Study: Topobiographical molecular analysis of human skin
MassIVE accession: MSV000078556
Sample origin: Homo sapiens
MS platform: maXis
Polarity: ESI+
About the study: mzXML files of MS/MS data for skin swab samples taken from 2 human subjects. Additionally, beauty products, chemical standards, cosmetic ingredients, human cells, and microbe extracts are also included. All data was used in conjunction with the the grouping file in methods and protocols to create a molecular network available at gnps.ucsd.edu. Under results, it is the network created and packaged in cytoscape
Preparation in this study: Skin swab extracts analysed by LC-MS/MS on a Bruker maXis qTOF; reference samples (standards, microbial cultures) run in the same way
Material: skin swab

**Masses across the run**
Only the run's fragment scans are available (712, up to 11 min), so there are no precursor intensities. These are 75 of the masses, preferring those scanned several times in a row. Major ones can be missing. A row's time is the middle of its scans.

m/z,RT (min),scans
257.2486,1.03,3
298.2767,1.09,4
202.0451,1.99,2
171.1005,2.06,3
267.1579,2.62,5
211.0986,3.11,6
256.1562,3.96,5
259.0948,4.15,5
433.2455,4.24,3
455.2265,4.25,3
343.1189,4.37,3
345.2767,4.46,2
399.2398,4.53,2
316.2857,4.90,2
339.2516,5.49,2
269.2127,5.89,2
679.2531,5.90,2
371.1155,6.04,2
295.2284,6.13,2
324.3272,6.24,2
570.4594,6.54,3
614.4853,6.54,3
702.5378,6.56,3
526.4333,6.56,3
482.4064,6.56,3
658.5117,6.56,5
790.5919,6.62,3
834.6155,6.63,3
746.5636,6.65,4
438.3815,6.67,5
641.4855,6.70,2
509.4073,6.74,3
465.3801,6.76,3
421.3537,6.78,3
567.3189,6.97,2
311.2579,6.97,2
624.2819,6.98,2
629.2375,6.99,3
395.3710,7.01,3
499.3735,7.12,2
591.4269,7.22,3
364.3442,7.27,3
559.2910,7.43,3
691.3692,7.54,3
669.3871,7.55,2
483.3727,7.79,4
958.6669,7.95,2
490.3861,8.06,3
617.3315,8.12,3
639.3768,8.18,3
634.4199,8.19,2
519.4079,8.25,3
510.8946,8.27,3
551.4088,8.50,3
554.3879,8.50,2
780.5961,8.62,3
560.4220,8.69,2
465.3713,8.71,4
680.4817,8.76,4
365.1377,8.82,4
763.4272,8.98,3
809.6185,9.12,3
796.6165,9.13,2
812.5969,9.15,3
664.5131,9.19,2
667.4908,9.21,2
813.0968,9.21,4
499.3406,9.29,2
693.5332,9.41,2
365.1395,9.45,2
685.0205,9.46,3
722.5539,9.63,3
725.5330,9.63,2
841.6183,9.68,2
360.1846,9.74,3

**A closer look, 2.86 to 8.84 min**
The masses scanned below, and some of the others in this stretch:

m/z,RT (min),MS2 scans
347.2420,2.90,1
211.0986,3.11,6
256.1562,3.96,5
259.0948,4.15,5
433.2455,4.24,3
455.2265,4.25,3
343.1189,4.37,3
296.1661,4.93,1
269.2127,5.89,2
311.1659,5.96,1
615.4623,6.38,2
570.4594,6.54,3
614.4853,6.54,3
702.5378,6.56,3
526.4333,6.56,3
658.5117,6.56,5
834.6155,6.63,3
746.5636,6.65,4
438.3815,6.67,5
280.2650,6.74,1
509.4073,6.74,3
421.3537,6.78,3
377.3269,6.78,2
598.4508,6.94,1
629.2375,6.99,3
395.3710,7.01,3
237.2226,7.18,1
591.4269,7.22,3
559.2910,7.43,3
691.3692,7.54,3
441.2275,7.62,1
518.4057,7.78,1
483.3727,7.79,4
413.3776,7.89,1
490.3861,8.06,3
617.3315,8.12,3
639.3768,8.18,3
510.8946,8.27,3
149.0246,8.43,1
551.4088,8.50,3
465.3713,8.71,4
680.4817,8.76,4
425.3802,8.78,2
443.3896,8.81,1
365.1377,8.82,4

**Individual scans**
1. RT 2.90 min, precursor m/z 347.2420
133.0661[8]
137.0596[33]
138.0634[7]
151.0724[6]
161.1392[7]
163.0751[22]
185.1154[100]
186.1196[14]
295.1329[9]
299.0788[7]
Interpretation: The ion is C16H36NaO6+. Estimated probability 0.98. Class: Organooxygen compounds.

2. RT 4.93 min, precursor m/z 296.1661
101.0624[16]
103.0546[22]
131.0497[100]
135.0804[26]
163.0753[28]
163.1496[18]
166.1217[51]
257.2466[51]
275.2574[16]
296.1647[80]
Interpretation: Tentative composition C19H22NO2+. Estimated probability 0.57.
Possible structures for C19H21NO2 [M+H]+ (probability): 0.31 Herclavine, COc1ccc(CCN(C)C(=O)C=Cc2ccccc2)cc1; 0.06 CC(NC(=O)C=Cc1ccccc1)=C1C(=O)CC2C1C2(C)C; 0.04 N-(4-butoxyphenyl)-3-phenylprop-2-enamide, CCCCOc1ccc(NC(=O)C=Cc2ccccc2)cc1; 0.04 CC(=O)C1=C(NC(=O)C=Cc2ccccc2)CC2C1C2(C)C; 0.55 other
Peak assignments: 103.0546 = C8H7+ (loss of C11H15NO2); 131.0497 = C9H7O+ (loss of C10H15NO); 135.0804 = C9H11O+ (loss of C10H11NO); 163.0753 = C10H11O2+ (loss of C9H11N); 166.1217 = C10H16NO+ (loss of C9H6O); 296.1647 = precursor

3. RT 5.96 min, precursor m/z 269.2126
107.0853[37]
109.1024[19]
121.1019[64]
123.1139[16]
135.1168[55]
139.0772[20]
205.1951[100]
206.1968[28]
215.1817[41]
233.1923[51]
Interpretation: The ion is C16H29O3+. Estimated probability 0.98.
Peak assignments: 107.0853 = C8H11+ (loss of C8H18O3); 109.1024 = C8H13+ (loss of C8H16O3); 121.1019 = C9H13+ (loss of C7H16O3); 135.1168 = C10H15+ (loss of C6H14O3); 205.1951 = C15H25+ (loss of CH2O2 + H2O)

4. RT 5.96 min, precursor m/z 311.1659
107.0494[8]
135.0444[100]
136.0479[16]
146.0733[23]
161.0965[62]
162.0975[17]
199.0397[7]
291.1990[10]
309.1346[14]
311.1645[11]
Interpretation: C20H22O3, seen as [M+H]+; assigned to Avobenzone, COc1ccc(C(=O)CC(=O)c2ccc(C(C)(C)C)cc2)cc1. Estimated probability 0.96. Class: Linear 1,3-diarylpropanoids.
Possible structures for C20H22O3 [M+H]+ (probability): 0.96 Avobenzone, COc1ccc(C(=O)CC(=O)c2ccc(C(C)(C)C)cc2)cc1; 0.04 other
Peak assignments: 107.0494 = C7H7O+ (*c1ccc(OC)cc1); 135.0444 = C8H7O2+ methylenedioxybenzyl or methoxybenzoyl; 161.0965 = C11H13O+ (*C(=O)c1ccc(C(C)(C)C)cc1); 199.0397 = C12H7O3+ (loss of C8H16); 311.1645 = precursor

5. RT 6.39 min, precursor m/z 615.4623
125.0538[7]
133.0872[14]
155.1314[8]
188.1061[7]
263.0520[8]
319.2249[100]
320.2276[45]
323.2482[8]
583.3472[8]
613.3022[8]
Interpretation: Tentative composition C36H64NaO6+. This scan alone may not settle the call. Estimated probability 0.86.

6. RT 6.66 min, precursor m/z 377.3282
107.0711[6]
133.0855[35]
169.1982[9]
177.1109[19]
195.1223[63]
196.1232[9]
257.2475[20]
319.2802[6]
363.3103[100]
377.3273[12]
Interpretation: C21H45O5+; most likely C21H44O5 as [M+H]+. No structure assigned. Estimated probability 0.98. Class: Organooxygen compounds.
Peak assignments: 107.0711 = C4H11O3+; 195.1223 = C8H19O5+ (loss of C13H26); 257.2475 = C16H33O2+ (loss of C5H12O3); 319.2802 = C18H39O4+ (loss of C3H6O); 363.3103 = C20H43O5+ (loss of CH2); 377.3273 = precursor

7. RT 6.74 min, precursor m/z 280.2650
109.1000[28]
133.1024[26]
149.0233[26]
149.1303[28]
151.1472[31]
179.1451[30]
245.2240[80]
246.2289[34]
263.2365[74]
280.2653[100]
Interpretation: Tentative composition C18H34NO+. Estimated probability 0.86.
Peak assignments: 109.1000 = C8H13+ (loss of C10H21NO); 149.1303 = C11H17+ (loss of C7H17NO); 151.1472 = C11H19+ (loss of C7H15NO); 245.2240 = C18H29+ (loss of H2O + NH3); 263.2365 = C18H31O+ (loss of NH3)

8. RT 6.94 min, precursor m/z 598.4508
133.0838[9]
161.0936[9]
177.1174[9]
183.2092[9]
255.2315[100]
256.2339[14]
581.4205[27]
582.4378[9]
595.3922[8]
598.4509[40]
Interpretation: [M+NH4]+ of C30H60O10; a weak lead is CCCCCCCCCCCCCC(=O)OCCOCCOCCOCCOCCOCCOCCOCCO or something close to it. This scan alone may not settle the call. Estimated probability 0.66.
Peak assignments: 133.0838 = C6H13O3+; 161.0936 = C11H13O+; 183.2092 = C13H27+; 255.2315 = C16H31O2+; 581.4205 = C30H61O10+ (loss of NH3); 598.4509 = precursor

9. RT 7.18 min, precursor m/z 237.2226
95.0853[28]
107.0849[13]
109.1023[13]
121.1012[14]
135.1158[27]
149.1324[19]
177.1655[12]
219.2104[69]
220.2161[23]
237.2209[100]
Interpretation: The ion is C16H29O+. Estimated probability 0.99.
Peak assignments: 95.0853 = C7H11+ (loss of C9H18O); 107.0849 = C8H11+ (loss of C8H18O); 109.1023 = C8H13+ (loss of C8H16O); 121.1012 = C9H13+ (loss of C7H16O); 135.1158 = C10H15+ (loss of C6H14O); 149.1324 = C11H17+ (loss of C5H12O); 219.2104 = C16H27+ (loss of H2O); 237.2209 = precursor

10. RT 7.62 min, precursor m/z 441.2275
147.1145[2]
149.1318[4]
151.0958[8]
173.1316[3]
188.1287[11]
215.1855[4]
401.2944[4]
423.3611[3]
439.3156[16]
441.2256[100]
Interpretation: Tentative composition C26H33O6+. This spectrum alone may not be enough to confirm it.

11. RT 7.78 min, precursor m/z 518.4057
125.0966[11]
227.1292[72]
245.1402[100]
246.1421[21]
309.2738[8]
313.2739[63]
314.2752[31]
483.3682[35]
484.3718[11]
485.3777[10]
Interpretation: The ion is C28H56NO7+. Estimated probability 1.00. Class: Glycerolipids.
Peak assignments: 125.0966 = C8H13O+; 309.2738 = C20H37O2+; 313.2739 = C19H37O3+; 483.3682 = C28H51O6+ (loss of H2O + NH3)

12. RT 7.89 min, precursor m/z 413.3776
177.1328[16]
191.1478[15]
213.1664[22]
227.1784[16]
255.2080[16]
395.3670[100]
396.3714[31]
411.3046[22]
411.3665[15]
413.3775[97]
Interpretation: The ion is C29H49O+. Estimated probability 0.97.
Peak assignments: 227.1784 = C17H23+ (loss of C12H26O); 255.2080 = C19H27+ (loss of C10H22O); 395.3670 = C29H47+ (loss of H2O); 413.3775 = precursor

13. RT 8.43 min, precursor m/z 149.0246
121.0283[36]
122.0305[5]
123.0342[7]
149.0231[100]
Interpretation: Tentative composition C8H5O3+. This scan alone may not settle the call. Estimated probability 0.66.
Peak assignments: 121.0283 = C7H5O2+ (loss of CO); 149.0231 = precursor

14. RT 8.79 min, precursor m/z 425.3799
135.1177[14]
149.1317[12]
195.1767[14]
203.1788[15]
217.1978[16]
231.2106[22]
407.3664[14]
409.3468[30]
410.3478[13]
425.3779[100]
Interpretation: The ion is C30H49O+. Estimated probability 0.98.
Peak assignments: 135.1177 = C10H15+; 149.1317 = C11H17+; 203.1788 = C15H23+; 231.2106 = C17H27+ (loss of C13H22O); 407.3664 = C30H47+ (loss of H2O); 409.3468 = C29H45O+ (loss of CH4); 425.3779 = precursor

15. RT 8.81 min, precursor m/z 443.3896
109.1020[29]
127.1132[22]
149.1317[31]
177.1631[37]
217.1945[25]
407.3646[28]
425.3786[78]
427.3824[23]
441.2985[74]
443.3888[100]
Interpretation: The ion is C30H51O2+. Estimated probability 0.98.
Peak assignments: 109.1020 = C8H13+; 149.1317 = C11H17+; 177.1631 = C13H21+; 217.1945 = C16H25+; 407.3646 = C30H47+ (loss of 2 H2O); 425.3786 = C30H49O+ (loss of H2O); 443.3888 = precursor

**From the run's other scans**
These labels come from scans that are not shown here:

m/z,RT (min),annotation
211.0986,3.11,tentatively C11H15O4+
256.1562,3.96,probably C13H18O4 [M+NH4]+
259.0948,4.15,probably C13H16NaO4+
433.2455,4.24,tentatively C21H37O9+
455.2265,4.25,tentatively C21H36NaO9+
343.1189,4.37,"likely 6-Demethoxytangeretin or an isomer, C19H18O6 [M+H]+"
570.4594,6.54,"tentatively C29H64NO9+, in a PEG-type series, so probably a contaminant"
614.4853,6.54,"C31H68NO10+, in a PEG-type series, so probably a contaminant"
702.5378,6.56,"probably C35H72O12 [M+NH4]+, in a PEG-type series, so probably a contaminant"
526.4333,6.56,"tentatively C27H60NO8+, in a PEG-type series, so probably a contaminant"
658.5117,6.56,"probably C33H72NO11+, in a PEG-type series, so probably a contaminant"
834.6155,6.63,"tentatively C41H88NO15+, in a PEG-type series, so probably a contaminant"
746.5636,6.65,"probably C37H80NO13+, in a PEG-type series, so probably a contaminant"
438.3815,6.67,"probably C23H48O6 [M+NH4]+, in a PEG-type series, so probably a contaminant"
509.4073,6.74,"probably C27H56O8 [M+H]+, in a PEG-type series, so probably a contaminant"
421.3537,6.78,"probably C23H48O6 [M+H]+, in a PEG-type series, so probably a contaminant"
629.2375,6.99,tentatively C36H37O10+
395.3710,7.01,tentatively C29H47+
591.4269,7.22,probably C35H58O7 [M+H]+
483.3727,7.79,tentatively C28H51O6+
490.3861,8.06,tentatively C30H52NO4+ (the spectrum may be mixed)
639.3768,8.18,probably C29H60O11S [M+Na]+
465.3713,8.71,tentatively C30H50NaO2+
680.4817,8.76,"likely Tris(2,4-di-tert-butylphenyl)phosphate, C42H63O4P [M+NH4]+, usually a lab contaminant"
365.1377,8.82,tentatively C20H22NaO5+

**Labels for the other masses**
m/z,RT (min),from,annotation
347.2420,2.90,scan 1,C16H36NaO6+
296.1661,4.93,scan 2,tentatively C19H22NO2+
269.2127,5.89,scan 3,C16H29O3+
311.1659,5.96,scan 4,"Avobenzone, C20H22O3 [M+H]+"
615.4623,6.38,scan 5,tentatively C36H64NaO6+
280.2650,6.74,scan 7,tentatively C18H34NO+
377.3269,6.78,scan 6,"probably C21H44O5 [M+H]+, in a PEG-type series, so probably a contaminant"
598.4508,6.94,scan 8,"tentatively CCCCCCCCCCCCCC(=O)OCCOCCOCCOCCOCCOCCOCCOCCO or an isomer, C30H60O10 [M+NH4]+, usually a lab contaminant"
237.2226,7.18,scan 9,C16H29O+
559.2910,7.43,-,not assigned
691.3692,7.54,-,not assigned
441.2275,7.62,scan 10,tentatively C26H33O6+
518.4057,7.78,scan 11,C28H56NO7+
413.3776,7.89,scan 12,C29H49O+
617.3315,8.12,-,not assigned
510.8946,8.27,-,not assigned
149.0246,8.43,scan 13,tentatively C8H5O3+
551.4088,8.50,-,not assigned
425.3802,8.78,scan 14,C30H49O+
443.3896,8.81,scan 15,C30H51O2+